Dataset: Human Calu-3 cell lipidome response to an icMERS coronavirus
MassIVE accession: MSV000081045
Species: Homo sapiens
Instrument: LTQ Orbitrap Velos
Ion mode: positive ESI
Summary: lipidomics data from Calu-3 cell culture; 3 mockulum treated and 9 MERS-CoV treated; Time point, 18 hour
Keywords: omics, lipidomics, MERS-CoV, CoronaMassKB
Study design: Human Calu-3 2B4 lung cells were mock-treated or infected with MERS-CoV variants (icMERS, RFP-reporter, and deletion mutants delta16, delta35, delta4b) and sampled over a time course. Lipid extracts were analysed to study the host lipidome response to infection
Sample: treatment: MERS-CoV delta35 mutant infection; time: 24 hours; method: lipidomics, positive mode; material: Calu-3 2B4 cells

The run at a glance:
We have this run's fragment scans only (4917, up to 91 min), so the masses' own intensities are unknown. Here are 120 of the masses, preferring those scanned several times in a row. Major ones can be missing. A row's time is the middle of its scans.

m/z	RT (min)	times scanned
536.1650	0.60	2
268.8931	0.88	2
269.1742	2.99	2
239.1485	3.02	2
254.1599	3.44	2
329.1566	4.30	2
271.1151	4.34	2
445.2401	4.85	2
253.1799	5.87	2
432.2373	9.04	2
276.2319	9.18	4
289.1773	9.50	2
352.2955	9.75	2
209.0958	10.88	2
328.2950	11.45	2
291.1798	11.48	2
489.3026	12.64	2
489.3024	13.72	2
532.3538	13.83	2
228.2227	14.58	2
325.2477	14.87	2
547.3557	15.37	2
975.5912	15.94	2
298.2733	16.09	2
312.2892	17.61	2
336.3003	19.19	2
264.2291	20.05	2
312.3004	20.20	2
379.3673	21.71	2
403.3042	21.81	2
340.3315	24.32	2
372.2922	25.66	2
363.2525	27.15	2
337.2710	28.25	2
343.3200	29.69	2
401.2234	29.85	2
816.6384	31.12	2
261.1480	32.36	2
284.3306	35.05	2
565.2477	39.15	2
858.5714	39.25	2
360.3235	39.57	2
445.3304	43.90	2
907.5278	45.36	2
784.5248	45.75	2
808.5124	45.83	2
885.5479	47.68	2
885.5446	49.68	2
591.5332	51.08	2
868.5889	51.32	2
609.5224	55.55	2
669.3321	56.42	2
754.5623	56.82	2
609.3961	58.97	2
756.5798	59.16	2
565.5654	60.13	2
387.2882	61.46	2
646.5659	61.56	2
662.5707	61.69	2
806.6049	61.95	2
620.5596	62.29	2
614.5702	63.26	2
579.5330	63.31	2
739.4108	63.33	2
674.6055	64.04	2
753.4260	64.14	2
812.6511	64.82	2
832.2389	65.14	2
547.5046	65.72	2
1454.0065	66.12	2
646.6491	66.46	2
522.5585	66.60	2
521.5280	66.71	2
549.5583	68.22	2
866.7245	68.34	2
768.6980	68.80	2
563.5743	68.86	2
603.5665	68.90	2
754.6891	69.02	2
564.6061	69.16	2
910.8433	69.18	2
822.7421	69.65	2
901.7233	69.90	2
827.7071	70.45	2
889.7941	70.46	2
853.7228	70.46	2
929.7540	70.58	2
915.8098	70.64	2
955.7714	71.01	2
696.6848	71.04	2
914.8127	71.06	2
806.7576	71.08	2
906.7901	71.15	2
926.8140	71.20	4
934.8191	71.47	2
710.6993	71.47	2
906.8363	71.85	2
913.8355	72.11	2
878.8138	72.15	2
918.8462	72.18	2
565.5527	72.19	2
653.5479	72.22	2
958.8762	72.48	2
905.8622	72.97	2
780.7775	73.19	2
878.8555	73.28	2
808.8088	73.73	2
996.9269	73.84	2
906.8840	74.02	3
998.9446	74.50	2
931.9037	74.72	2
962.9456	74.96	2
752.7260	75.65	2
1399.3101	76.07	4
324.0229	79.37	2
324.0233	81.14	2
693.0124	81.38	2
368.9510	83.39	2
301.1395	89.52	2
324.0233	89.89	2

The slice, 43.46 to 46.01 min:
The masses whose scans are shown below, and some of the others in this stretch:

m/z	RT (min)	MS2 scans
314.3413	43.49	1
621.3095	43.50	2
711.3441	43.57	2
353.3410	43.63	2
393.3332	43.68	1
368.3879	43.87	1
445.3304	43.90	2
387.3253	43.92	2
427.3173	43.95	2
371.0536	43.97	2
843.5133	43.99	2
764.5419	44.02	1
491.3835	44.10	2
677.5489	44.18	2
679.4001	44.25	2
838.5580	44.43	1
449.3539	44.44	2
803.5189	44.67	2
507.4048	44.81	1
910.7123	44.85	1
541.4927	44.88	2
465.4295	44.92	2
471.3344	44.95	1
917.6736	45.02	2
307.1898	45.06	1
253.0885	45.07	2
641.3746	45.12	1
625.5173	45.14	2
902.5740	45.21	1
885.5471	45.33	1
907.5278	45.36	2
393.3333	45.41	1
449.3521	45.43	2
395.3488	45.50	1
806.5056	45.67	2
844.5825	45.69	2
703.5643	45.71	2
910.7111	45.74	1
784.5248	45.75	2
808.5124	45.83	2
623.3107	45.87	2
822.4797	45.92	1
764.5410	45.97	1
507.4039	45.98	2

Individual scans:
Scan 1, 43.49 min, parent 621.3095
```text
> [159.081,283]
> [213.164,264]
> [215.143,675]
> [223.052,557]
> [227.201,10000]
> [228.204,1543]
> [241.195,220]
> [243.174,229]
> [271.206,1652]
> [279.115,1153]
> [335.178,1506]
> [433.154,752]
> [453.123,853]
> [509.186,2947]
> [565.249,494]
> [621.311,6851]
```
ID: Likely formula C33H50O7P2 ([M+H]+, ion C33H51O7P2+). This scan alone may not settle the call. Confidence 0.88.
Peak formulas, by exact mass:
621.311: C33H51O7P2+ (precursor)
565.249: C29H43O7P2+ (C4H8 lost)
509.186: C25H35O7P2+ (C8H16 lost)
453.123: C21H27O7P2+ (C12H24 lost)
433.154: C19H31O7P2+ (C14H20 lost)
335.178: C19H28O3P+
279.115: C15H20O3P+
271.206: C19H27O+
227.201: C14H27O2+
223.052: C11H12O3P+
215.143: C15H19O+
Ranked candidates for C33H50O7P2 [M+H]+:
CC(C)(C)c1ccc(OP2OCC3(CO2)COP(=O)(Oc2ccc(C(C)(C)C)cc2C(C)(C)C)OC3)c(C(C)(C)C)c1: 29%
CC(C)(C)c1ccc(OP2(=O)OCC3(CO2)COP(=O)(c2ccc(C(C)(C)C)cc2C(C)(C)C)OC3)c(C(C)(C)C)c1 (in silico): 3%
other: 68%

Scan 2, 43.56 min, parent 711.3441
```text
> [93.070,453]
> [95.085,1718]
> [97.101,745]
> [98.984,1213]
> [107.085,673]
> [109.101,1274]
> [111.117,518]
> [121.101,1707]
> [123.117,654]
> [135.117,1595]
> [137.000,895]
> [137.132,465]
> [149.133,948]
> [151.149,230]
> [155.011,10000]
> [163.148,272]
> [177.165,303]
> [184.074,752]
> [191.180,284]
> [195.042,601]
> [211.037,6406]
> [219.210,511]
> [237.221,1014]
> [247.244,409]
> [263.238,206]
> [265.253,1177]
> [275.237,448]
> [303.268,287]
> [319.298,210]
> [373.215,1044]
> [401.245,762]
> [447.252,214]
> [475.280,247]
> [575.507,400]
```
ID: By mass alone: 149.133 C11H17+, 135.117 C10H15+, 123.117 C9H15+, 121.101 C9H13+, 111.117 C8H15+, 109.101 C8H13+, 107.085 C8H11+, 97.101 C7H13+, 95.085 C7H11+.

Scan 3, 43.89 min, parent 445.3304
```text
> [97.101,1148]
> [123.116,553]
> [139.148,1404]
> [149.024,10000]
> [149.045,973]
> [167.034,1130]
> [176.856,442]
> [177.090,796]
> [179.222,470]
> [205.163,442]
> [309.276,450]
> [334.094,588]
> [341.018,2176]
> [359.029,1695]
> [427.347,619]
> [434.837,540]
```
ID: Likely formula C28H44O4 ([M+H]+, ion C28H45O4+). Confidence 0.81.
Peak formulas, by exact mass:
167.034: C8H7O4+
149.024: C8H5O3+
139.148: C10H19+
97.101: C7H13+
Ranked candidates for C28H44O4 [M+H]+:
CCCCCCC=CCCOC(=O)c1ccccc1C(=O)OCCCCCCCCCC (in silico): 11%
other: 89%

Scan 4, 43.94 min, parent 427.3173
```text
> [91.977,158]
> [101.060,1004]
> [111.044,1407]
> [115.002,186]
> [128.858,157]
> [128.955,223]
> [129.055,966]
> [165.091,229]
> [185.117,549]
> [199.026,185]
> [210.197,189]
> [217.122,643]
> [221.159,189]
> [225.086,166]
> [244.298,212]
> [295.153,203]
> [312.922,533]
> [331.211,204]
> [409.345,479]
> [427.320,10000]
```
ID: By mass alone: 129.055 C6H9O3+, 111.044 C6H7O2+, 101.060 C5H9O2+.

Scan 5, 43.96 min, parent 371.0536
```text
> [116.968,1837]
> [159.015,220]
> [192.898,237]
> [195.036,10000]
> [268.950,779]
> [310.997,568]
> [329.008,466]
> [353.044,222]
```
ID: Likely metal adduct ion. Confidence 0.78.

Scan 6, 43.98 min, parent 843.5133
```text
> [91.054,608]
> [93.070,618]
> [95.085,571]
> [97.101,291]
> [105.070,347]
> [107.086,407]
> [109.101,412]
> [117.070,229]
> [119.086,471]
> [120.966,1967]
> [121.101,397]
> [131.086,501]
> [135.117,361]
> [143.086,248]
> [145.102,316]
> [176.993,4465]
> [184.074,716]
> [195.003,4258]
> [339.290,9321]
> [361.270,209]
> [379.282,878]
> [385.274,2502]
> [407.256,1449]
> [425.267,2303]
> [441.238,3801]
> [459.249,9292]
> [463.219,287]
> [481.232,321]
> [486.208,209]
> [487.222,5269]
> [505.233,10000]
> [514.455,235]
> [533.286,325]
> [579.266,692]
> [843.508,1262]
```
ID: Likely formula C46H77O10P ([M+Na]+, ion C46H77NaO10P+). Confidence 0.89. Class: Glycerophospholipids.
Peak formulas, by exact mass:
843.508: C46H77NaO10P+ (precursor)
505.233: C25H39NaO7P+
487.222: C25H37NaO6P+
459.249: C21H41NaO7P+
441.238: C21H39NaO6P+
379.282: C21H40NaO4+
339.290: C21H39O3+
195.003: C3H9NaO6P+
176.993: C3H7NaO5P+
131.086: C10H11+
119.086: C9H11+
109.101: C8H13+
107.086: C8H11+
95.085: C7H11+
93.070: C7H9+
91.054: C7H7+

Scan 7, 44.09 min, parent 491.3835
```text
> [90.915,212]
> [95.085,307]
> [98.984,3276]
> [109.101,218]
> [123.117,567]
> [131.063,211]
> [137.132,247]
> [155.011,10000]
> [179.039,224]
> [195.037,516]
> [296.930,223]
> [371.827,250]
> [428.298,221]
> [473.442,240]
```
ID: Formula candidates: C27H56O5P+, score 0.16. By mass alone: 123.117 C9H15+.

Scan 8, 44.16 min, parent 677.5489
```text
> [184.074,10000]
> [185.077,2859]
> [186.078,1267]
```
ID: Likely inorganic or metal-containing ion. This scan alone may not settle the call. Confidence 0.78.

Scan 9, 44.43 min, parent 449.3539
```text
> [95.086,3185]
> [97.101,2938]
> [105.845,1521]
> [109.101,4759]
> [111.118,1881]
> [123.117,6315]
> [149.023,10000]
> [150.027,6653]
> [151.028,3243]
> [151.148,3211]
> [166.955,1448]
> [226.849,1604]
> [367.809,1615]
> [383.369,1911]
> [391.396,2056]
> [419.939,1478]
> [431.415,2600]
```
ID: By mass alone: 151.148 C11H19+, 123.117 C9H15+, 109.101 C8H13+, 97.101 C7H13+, 95.086 C7H11+.

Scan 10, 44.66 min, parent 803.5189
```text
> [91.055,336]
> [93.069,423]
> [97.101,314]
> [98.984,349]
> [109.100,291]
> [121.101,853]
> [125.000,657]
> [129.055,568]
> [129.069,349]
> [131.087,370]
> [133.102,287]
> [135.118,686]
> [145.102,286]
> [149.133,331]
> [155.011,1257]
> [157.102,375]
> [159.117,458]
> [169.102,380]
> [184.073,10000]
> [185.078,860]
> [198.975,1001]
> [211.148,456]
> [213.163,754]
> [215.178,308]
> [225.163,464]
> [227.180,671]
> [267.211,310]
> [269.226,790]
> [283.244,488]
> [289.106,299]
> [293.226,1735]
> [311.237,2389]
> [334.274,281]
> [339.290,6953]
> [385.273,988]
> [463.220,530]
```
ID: By mass alone: 135.118 C10H15+, 129.055 C6H9O3+, 121.101 C9H13+.

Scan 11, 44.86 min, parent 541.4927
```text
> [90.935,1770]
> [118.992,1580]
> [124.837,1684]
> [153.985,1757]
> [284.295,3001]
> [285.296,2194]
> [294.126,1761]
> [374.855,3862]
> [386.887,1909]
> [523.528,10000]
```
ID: Ion formula probably C32H65N2O4+. This scan alone may not settle the call.

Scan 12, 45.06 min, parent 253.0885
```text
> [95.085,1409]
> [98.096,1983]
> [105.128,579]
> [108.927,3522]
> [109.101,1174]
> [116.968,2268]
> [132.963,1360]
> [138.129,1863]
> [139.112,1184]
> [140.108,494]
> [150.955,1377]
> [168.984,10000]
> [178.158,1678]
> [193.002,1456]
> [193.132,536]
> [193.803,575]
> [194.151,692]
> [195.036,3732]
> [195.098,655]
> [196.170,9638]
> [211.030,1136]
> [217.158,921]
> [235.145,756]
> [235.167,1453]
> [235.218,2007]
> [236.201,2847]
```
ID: By mass alone: 139.112 C9H15O+, 109.101 C8H13+, 95.085 C7H11+.

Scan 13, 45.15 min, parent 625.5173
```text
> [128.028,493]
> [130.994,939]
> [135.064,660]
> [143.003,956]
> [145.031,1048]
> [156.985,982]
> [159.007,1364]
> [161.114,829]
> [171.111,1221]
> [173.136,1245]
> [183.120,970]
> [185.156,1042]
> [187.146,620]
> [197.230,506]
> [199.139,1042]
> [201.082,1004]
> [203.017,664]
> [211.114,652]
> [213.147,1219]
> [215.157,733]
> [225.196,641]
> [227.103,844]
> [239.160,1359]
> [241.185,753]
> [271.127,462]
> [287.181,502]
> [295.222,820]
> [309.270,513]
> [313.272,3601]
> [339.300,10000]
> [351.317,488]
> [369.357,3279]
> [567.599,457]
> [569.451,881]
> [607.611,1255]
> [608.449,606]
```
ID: The ion is C41H69O4+. This scan alone may not settle the call. Much of the strong signal is not assigned to this ion.

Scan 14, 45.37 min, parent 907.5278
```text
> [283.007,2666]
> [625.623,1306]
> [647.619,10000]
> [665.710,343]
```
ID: The ion is C47H81NaO13P+. Another ion of the same compound would help confirm this.

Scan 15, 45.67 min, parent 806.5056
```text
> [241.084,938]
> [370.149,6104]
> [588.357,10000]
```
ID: Likely formula C48H69N3O6 ([M+Na]+, ion C48H69N3NaO6+). Confidence 0.75. Class: Benzene and substituted derivatives. This scan alone may not settle the call.
Peak formulas, by exact mass:
588.357: C37H47N3NaO2+
370.149: C27H18N2+•
241.084: C13H14NaO3+

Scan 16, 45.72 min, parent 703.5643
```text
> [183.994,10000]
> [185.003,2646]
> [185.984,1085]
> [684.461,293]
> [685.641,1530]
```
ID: Ion formula probably C39H78N2O6P+. The selected precursor is its M+2 isotope peak.

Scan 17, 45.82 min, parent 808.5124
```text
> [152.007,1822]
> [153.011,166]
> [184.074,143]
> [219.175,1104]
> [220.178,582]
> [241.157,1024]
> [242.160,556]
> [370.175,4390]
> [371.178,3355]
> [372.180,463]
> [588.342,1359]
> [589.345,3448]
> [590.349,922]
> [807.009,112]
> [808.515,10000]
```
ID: Tentatively Irganox 3114, CC(C)(C)c1cc(Cn2c(=O)n(Cc3cc(C(C)(C)C)c(O)c(C(C)(C)C)c3)c(=O)n(Cc3cc(C(C)(C)C)c(O)c(C(C)(C)C)c3)c2=O)cc(C(C)(C)C)c1O (C48H69N3O6, [M+Na]+). The selected precursor is its M+2 isotope peak. Confidence 0.51.

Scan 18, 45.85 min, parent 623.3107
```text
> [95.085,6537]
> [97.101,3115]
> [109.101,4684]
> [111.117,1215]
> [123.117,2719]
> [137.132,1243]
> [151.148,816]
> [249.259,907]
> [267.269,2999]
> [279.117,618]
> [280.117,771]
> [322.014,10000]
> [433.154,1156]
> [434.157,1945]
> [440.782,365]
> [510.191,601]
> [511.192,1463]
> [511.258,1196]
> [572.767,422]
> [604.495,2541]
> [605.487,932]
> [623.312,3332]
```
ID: By mass alone: 151.148 C11H19+, 137.132 C10H17+, 123.117 C9H15+, 111.117 C8H15+, 109.101 C8H13+, 97.101 C7H13+, 95.085 C7H11+.

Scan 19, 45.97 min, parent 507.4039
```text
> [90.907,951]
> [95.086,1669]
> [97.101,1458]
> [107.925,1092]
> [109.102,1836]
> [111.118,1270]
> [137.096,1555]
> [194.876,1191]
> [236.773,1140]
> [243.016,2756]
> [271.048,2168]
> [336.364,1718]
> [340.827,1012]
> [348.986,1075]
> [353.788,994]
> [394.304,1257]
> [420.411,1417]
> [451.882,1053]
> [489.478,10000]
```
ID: By mass alone: 109.102 C8H13+, 97.101 C7H13+, 95.086 C7H11+.

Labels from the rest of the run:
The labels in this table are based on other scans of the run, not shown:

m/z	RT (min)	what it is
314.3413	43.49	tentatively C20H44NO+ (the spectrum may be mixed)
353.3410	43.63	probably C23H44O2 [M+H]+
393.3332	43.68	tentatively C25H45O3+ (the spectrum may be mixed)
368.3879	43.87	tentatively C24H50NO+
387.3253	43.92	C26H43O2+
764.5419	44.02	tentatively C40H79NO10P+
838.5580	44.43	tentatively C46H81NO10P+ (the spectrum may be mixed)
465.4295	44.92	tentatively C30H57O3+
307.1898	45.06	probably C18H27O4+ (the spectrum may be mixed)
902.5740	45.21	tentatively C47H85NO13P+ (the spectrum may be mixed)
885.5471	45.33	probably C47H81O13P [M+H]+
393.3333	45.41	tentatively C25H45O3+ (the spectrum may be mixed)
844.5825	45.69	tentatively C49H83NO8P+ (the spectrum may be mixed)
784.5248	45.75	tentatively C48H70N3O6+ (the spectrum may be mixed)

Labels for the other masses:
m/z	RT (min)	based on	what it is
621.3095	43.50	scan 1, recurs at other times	probably C33H50O7P2 [M+H]+ (perhaps background, or a peak's tail)
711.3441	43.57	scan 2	unassigned
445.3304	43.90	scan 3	probably C28H44O4 [M+H]+
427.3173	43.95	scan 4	unassigned
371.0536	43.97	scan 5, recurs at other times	probably a metal adduct ion (perhaps background, or a peak's tail)
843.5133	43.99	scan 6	probably C46H77O10P [M+Na]+
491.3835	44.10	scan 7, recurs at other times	unassigned (perhaps background, or a peak's tail)
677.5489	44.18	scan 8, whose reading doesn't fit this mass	unassigned
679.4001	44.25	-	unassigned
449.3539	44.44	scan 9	unassigned
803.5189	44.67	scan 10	unassigned
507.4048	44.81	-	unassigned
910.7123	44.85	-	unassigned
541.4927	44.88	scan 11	tentatively C32H65N2O4+
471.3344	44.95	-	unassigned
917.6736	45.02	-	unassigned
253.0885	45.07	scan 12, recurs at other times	unassigned (perhaps background, or a peak's tail)
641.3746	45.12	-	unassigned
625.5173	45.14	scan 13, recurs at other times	probably C41H69O4+ (the spectrum may be mixed) (perhaps background, or a peak's tail)
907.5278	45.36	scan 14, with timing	probably [M+Na]+ of the molecule that gives 885.5471 (C47H81O13P)
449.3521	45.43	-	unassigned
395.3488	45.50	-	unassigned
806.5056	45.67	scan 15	probably C48H69N3O6 [M+Na]+
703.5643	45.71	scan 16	perhaps an isotope peak of C39H78N2O6P+
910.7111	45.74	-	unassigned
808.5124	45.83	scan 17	perhaps an isotope peak of C48H69N3NaO6+
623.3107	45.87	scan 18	unassigned
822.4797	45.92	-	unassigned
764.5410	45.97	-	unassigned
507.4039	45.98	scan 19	unassigned

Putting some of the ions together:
- At 45.33 min, 2 masses probably come from one molecule, C47H81O13P: 885.5471 [M+H]+ and 907.5278 [M+Na]+.